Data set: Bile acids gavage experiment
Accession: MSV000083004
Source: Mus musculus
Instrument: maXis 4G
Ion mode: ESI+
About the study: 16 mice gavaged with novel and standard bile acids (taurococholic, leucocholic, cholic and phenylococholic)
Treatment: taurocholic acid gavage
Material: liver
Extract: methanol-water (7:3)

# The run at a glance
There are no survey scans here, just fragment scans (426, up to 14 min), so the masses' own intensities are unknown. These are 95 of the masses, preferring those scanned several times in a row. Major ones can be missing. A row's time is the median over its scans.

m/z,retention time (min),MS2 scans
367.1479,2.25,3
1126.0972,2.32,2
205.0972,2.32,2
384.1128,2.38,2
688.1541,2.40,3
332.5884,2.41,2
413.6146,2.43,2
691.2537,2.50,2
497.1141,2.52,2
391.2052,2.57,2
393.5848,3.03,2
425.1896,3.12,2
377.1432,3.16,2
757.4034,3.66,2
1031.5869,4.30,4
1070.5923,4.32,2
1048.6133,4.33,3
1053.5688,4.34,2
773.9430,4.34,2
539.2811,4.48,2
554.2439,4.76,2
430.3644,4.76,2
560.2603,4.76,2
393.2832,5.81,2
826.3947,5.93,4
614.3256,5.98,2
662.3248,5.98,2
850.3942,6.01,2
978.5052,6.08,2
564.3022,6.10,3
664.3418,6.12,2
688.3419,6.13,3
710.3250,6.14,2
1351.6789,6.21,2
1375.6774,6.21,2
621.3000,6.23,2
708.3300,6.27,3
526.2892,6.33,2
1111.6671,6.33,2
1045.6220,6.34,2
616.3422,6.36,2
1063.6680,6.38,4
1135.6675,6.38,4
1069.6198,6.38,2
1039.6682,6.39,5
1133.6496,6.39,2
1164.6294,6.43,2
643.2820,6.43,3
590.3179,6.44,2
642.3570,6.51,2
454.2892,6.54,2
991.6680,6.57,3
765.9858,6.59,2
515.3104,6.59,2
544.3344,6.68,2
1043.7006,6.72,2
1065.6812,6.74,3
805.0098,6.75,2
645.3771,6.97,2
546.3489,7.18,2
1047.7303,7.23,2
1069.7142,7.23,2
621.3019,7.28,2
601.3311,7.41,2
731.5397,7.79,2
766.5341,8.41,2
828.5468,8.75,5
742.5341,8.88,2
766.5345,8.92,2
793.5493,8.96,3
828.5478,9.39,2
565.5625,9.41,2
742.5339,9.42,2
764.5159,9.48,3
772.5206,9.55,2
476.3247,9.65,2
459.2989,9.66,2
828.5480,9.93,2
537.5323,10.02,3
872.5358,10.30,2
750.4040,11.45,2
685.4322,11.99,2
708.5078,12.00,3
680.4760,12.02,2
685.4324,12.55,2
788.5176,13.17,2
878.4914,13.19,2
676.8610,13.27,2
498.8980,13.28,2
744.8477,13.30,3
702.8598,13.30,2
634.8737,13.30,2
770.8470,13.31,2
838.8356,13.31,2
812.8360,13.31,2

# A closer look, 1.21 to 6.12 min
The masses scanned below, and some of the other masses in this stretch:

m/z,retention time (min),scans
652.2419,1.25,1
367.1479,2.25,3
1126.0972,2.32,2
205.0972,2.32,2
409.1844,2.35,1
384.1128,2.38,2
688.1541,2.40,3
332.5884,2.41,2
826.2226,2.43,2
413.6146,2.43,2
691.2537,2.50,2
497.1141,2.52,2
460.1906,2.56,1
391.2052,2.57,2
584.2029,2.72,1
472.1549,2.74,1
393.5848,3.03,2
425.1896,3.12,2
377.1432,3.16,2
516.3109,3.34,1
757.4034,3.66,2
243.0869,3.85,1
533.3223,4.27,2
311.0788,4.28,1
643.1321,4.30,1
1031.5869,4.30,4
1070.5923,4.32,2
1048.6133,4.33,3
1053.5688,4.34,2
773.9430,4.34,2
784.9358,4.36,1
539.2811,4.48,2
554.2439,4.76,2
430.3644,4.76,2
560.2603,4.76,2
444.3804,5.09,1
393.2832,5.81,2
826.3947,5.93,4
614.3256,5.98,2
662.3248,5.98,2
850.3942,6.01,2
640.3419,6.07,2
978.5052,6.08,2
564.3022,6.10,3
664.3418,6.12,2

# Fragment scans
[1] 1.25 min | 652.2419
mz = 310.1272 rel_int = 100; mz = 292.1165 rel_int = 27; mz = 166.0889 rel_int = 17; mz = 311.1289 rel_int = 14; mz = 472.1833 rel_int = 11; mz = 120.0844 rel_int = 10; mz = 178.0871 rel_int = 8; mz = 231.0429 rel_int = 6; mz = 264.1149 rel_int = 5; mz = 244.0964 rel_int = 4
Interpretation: C27H42NO17+; most likely C27H41NO17 as [M+H]+. No structure assigned.

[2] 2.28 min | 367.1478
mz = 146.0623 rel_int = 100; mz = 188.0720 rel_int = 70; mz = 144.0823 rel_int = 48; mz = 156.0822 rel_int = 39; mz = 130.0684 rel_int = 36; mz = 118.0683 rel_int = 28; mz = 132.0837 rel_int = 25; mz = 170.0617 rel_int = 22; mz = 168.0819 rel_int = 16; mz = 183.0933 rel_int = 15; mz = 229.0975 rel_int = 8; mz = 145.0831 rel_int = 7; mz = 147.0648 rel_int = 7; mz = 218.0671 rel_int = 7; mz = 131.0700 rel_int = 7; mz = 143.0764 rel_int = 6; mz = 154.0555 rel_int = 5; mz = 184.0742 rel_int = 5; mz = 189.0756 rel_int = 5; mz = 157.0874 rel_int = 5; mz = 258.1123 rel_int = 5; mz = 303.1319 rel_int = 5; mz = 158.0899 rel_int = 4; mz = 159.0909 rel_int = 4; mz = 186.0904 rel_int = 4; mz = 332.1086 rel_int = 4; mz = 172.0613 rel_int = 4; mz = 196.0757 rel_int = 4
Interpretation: Composition C17H23N2O7+; not identified further. This scan alone may not settle the call. Much of the strong signal is not assigned to this ion.

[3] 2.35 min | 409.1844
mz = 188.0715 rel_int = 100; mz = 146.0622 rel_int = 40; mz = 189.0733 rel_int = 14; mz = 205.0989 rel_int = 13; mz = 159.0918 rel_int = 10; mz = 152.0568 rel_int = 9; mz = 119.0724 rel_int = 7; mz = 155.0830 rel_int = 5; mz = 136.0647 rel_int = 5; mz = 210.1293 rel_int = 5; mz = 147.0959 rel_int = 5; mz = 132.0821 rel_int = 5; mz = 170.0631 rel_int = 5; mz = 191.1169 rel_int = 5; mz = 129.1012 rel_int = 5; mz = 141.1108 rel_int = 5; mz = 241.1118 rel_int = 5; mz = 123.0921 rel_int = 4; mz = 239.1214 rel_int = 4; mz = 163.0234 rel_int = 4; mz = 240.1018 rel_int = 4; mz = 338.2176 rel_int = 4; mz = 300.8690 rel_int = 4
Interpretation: Composition C22H25N4O4+; not identified further. Likely class: Indoles and derivatives.

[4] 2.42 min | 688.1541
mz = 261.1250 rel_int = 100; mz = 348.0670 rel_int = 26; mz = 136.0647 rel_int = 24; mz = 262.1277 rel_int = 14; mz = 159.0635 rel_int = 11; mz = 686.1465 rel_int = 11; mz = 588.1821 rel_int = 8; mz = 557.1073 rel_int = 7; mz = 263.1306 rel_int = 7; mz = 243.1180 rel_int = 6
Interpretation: [M+H]+ of C21H35N7O13P2S: 3'-Dephosphocoenzyme A, CC(C)(COP(=O)(O)OP(=O)(O)OCC1OC(n2cnc3c(N)ncnc32)C(O)C1O)C(O)C(=O)NCCC(=O)NCCS. Likely class: Purine nucleotides.
Chance of each structure for C21H35N7O13P2S [M+H]+: 3'-Dephosphocoenzyme A, CC(C)(COP(=O)(O)OP(=O)(O)OCC1OC(n2cnc3c(N)ncnc32)C(O)C1O)C(O)C(=O)NCCC(=O)NCCS 93%; none of these 7%

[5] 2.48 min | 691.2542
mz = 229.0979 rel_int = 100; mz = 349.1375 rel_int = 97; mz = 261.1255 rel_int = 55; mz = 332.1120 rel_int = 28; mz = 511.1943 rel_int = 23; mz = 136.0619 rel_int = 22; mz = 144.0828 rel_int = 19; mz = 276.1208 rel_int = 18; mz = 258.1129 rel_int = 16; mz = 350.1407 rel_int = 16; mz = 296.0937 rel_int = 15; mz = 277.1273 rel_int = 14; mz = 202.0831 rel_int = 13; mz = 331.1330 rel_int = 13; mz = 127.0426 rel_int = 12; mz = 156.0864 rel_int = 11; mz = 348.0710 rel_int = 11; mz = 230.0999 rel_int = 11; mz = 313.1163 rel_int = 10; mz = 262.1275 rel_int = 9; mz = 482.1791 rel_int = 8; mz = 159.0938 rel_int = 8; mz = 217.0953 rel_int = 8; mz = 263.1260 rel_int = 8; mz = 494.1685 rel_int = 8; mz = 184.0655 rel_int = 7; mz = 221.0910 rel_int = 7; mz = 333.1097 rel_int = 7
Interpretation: Neutral losses: C6H12O6 to 511.1943. C29H43N2O17+; most likely C29H42N2O17 as [M+H]+. No structure assigned.

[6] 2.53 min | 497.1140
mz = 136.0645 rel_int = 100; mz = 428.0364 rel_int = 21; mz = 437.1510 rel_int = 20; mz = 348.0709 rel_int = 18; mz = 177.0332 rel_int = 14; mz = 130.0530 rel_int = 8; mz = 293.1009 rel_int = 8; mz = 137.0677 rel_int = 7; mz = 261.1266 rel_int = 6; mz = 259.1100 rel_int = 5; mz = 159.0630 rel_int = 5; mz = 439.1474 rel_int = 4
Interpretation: Tentative composition C18H22N6O9P+. This scan alone may not settle the call.
Chance of each structure for C18H21N6O9P [M+H]+: 2-Amino-3-hydroxy-4-methylbenzoyl-AMP, Cc1ccc(C(=O)OP(=O)(O)OCC2OC(n3cnc4c(N)ncnc43)C(O)C2O)c(N)c1O 28%; Cc1ncc(COP(=O)(O)OC2C(CO)OC(n3cnc4c(N)ncnc43)C2O)c(C=O)c1O 5%; none of these 67%

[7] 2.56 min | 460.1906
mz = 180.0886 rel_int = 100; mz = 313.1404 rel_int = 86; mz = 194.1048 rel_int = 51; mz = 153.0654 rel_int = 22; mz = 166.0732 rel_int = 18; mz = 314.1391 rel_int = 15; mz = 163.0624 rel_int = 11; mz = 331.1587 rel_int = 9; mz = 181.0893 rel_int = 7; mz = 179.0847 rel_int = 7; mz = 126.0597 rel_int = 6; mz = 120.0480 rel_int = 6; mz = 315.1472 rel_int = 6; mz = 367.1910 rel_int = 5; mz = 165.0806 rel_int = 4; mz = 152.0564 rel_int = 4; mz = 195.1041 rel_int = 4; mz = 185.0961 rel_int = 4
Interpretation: [M+H]+ of C20H25N7O6: 5-methyltetrahydrofolic acid, CN1c2c(nc(N)[nH]c2=O)NCC1CNc1ccc(C(=O)NC(CCC(=O)O)C(=O)O)cc1. Likely class: Pteridines and derivatives.
Chance of each structure for C20H25N7O6 [M+H]+: 5-methyltetrahydrofolic acid, CN1c2c(nc(N)[nH]c2=O)NCC1CNc1ccc(C(=O)NC(CCC(=O)O)C(=O)O)cc1 93%; none of these 7%

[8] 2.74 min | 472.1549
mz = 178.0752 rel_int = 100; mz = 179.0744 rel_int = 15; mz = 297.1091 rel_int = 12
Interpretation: [M+H]+ of C20H21N7O7; best candidate, uncertain: 10-Formyldihydrofolate, Nc1nc2c(c(=O)[nH]1)N=C(CN(C=O)c1ccc(C(=O)NC(CCC(=O)O)C(=O)O)cc1)CN2. Likely class: Carboxylic acids and derivatives.
Chance of each structure for C20H21N7O7 [M+H]+: 10-Formyldihydrofolate, Nc1nc2c(c(=O)[nH]1)N=C(CN(C=O)c1ccc(C(=O)NC(CCC(=O)O)C(=O)O)cc1)CN2 52%; Nc1nc2c(c(=O)[nH]1)N=C(CNc1ccc(C(=O)NC(CCC(=O)OC=O)C(=O)O)cc1)CN2 5%; none of these 43%

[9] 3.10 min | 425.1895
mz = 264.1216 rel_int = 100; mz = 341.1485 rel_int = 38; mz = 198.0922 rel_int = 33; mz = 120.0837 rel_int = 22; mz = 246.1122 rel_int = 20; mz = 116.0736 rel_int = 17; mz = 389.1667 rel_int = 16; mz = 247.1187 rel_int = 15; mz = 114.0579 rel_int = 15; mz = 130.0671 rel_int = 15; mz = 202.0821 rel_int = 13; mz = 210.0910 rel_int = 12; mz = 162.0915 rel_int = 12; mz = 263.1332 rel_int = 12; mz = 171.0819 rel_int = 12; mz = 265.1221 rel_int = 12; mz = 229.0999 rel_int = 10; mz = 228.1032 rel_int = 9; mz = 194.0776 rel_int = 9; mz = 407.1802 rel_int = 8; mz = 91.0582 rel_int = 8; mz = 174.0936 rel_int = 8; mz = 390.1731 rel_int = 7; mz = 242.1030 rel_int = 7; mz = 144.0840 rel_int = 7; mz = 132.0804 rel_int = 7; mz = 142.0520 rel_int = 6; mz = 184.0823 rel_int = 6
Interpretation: C20H29N2O8+; most likely C20H28N2O8 as [M+H]+. No structure assigned. Likely class: Carboxylic acids and derivatives.
Chance of each structure for C20H28N2O8 [M+H]+: O=C(CNC(Cc1ccccc1)C(=O)N1CCCC1C(=O)O)C(O)C(O)C(O)CO (in silico) 19%; O=C(O)C1CCCN1C(=O)C(Cc1ccccc1)NCC1(O)OC(CO)C(O)C1O (in silico) 4%; none of these 77%

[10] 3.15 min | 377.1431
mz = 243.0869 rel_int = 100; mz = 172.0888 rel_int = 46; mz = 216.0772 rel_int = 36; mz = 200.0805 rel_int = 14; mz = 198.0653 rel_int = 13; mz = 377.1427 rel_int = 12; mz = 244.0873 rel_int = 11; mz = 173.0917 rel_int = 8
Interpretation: Formula C17H20N4O6, ion [M+H]+. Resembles Riboflavin (Cc1cc2nc3c(=O)[nH]c(=O)nc-3n(CC(O)C(O)C(O)CO)c2cc1C) but not peak for peak; possibly an isomer. Class: Pteridines and derivatives.

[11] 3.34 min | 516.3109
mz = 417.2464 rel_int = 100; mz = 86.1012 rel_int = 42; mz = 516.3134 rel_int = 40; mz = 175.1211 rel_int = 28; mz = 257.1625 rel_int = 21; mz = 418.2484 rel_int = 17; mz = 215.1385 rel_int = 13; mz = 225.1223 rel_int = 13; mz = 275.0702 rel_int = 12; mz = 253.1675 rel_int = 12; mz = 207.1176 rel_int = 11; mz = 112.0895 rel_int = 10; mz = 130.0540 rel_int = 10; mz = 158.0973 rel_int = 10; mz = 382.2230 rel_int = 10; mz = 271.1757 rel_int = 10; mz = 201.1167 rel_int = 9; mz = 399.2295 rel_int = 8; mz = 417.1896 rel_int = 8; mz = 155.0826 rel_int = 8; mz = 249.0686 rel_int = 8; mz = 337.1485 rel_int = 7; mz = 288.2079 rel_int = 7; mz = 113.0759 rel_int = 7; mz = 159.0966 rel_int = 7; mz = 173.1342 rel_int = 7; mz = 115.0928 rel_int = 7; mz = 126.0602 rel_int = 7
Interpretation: C22H42N7O7+; most likely C22H41N7O7 as [M+H]+. No structure assigned. This scan alone may not settle the call.

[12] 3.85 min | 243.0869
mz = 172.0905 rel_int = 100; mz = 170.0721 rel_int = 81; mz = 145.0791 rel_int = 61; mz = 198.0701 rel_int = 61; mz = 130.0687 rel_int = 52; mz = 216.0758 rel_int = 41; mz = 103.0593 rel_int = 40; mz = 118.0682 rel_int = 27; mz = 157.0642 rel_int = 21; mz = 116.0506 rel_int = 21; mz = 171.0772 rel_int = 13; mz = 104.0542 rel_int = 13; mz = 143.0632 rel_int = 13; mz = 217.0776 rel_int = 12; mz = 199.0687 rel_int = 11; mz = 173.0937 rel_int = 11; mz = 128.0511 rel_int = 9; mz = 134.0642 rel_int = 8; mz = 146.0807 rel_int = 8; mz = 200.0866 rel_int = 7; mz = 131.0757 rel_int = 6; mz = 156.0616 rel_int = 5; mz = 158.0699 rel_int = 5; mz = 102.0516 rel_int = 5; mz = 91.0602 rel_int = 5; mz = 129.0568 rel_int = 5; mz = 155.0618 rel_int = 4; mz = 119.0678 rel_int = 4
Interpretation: Composition C12H11N4O2+; not identified further. This scan alone may not settle the call. Much of the strong signal is not assigned to this ion.

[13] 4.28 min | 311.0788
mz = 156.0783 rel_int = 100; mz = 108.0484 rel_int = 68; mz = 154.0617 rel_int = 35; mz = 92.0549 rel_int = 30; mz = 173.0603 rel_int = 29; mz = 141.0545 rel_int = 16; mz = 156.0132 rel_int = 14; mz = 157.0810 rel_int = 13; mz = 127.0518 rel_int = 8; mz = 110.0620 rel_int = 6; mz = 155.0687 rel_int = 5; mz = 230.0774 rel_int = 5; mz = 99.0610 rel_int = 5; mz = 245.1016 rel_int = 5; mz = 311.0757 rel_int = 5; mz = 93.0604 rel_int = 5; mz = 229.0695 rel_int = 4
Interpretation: [M+H]+ of C12H14N4O4S, probably Sulfadimethoxine, COc1cc(NS(=O)(=O)c2ccc(N)cc2)nc(OC)n1.
Chance of each structure for C12H14N4O4S [M+H]+: Sulfadimethoxine, COc1cc(NS(=O)(=O)c2ccc(N)cc2)nc(OC)n1 79%; Sulfadoxine, COc1ncnc(NS(=O)(=O)c2ccc(N)cc2)c1OC 8%; sulphamoprine, COc1cc(OC)nc(NS(=O)(=O)c2ccc(N)cc2)n1 7%; none of these 6%

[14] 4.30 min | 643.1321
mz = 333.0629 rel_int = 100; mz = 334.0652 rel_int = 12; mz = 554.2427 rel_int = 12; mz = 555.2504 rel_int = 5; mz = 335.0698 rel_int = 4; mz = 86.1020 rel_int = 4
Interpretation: Comes out with scan 13, and together they fit one molecule, C12H14N4O4S, as [M+H]+ there and [2M+Na]+ here. The ion is then C24H28N8NaO8S2+.

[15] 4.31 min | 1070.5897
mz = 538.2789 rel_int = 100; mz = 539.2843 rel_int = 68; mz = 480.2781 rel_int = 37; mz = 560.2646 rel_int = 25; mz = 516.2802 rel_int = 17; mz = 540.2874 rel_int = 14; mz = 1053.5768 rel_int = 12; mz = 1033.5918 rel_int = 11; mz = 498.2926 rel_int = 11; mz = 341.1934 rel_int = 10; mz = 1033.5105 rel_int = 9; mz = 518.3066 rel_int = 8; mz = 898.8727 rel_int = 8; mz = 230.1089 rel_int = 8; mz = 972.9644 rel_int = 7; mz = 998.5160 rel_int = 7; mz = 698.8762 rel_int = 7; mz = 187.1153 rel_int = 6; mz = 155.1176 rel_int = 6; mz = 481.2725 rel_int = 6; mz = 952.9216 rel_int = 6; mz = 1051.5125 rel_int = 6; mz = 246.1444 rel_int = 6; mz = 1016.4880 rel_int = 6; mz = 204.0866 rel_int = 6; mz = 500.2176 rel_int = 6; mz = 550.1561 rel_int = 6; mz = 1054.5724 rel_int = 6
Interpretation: Neutral losses: NH3 to 1053.5768. Composition C52H93N3NaO14S2+; not identified further. This ion alone may not settle the call. Much of the strong signal is not assigned to this ion.

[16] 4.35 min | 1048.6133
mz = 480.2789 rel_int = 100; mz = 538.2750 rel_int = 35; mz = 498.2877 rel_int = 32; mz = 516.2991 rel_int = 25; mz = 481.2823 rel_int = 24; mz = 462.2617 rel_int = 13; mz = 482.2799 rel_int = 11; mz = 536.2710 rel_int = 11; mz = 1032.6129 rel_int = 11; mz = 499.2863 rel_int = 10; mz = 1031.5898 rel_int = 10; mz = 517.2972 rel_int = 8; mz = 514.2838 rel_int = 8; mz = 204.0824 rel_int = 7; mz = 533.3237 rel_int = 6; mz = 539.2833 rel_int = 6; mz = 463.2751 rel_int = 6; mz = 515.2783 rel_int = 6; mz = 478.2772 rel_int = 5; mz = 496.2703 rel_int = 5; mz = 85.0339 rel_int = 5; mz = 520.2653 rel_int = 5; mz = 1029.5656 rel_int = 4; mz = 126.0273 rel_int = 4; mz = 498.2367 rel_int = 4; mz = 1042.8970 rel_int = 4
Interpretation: Composition C52H94N3O14S2+; not identified further. This ion alone may not settle the call.

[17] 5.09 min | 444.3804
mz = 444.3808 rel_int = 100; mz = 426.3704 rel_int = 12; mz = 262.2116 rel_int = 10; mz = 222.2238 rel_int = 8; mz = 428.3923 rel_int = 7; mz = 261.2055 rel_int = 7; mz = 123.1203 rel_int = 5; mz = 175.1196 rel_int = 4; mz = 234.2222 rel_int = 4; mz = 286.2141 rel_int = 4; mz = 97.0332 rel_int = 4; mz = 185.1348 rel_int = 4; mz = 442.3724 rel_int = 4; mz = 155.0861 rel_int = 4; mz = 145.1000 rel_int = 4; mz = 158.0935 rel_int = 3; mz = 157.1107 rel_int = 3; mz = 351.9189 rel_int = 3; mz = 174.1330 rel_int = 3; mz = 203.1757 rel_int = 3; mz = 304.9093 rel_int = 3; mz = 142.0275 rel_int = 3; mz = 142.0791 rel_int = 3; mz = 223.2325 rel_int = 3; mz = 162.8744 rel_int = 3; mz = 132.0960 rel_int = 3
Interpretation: Tentative composition C29H50NO2+.

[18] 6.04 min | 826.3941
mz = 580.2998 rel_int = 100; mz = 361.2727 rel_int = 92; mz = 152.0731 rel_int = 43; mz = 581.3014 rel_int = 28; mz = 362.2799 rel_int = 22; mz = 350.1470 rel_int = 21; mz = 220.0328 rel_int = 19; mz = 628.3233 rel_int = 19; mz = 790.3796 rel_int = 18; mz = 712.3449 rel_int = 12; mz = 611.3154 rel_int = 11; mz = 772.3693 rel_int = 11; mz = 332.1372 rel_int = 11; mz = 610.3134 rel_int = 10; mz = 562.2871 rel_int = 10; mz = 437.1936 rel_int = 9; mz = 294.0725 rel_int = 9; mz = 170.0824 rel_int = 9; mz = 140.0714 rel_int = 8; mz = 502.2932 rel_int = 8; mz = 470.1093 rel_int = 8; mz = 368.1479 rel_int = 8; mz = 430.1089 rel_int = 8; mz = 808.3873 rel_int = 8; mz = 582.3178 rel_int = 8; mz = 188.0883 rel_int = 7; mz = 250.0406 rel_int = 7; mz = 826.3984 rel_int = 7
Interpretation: Neutral losses: 2 H2O to 790.3796, 3 H2O to 772.3693. Small ions: 140.0714 C7H10NO2+. No formula scored well. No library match.

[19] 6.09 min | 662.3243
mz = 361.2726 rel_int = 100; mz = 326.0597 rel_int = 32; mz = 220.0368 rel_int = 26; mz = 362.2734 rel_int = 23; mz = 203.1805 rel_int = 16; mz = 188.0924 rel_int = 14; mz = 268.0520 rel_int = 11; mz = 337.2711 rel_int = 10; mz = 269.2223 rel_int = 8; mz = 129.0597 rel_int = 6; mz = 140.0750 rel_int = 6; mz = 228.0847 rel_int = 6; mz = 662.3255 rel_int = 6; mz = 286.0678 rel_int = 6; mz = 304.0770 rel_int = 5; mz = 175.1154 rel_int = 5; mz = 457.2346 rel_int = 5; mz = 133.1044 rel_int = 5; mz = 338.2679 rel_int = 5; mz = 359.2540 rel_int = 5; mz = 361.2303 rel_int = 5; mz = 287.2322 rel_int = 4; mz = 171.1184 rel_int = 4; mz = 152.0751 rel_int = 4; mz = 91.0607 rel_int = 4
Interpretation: Tentative composition C29H54NNaO12P+. This ion alone may not settle the call.

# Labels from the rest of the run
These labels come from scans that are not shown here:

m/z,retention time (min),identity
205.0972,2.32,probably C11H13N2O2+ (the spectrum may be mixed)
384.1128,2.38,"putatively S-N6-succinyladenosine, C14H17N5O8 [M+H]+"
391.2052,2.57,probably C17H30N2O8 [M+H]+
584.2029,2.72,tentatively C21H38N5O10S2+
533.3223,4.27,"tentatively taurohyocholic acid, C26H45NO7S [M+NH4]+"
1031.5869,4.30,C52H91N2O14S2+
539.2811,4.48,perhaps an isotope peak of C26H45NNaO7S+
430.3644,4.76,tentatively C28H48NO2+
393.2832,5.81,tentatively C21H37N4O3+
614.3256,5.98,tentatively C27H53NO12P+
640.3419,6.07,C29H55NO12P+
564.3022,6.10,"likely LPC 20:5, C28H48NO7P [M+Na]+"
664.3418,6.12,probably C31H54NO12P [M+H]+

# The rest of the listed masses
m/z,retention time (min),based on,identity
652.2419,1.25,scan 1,probably C27H41NO17 [M+H]+
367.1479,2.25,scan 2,probably C17H23N2O7+ (the spectrum may be mixed)
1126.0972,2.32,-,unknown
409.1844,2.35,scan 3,C22H25N4O4+
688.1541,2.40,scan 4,"3'-Dephosphocoenzyme A, C21H35N7O13P2S [M+H]+"
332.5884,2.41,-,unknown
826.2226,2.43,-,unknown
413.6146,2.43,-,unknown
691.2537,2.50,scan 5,probably C29H42N2O17 [M+H]+
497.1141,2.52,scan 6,tentatively C18H22N6O9P+
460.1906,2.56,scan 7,"5-methyltetrahydrofolic acid, C20H25N7O6 [M+H]+"
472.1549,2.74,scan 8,"tentatively 10-Formyldihydrofolate, C20H21N7O7 [M+H]+"
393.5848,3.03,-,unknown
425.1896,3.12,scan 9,probably C20H28N2O8 [M+H]+
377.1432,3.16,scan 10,"tentatively Riboflavin or an isomer, C17H20N4O6 [M+H]+"
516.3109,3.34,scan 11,probably C22H41N7O7 [M+H]+
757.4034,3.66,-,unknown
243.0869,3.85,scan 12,probably C12H11N4O2+ (the spectrum may be mixed)
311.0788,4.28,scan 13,"likely Sulfadimethoxine, C12H14N4O4S [M+H]+, often an added standard"
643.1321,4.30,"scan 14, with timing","probably [2M+Na]+ of the molecule that gives 311.0788 (likely Sulfadimethoxine), often an added standard"
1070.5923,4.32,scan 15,probably C52H93N3NaO14S2+ (the spectrum may be mixed)
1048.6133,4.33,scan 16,probably C52H94N3O14S2+
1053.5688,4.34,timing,probably [2M+Na]+ of the molecule that gives 533.3223 (tentatively taurohyocholic acid)
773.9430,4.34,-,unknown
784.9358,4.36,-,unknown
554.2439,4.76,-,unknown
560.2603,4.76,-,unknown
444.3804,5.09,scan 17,tentatively C29H50NO2+
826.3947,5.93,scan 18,unknown
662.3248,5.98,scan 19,tentatively C29H54NNaO12P+
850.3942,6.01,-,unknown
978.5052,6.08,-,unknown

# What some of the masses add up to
- At 4.27 min, 2 masses probably come from one molecule, tentatively taurohyocholic acid (C26H45NO7S): 533.3223 [M+NH4]+ and 1053.5688 [2M+Na]+.
- At 4.28 min, 2 masses probably come from one molecule, likely Sulfadimethoxine (C12H14N4O4S), often an added standard: 311.0788 [M+H]+ and 643.1321 [2M+Na]+.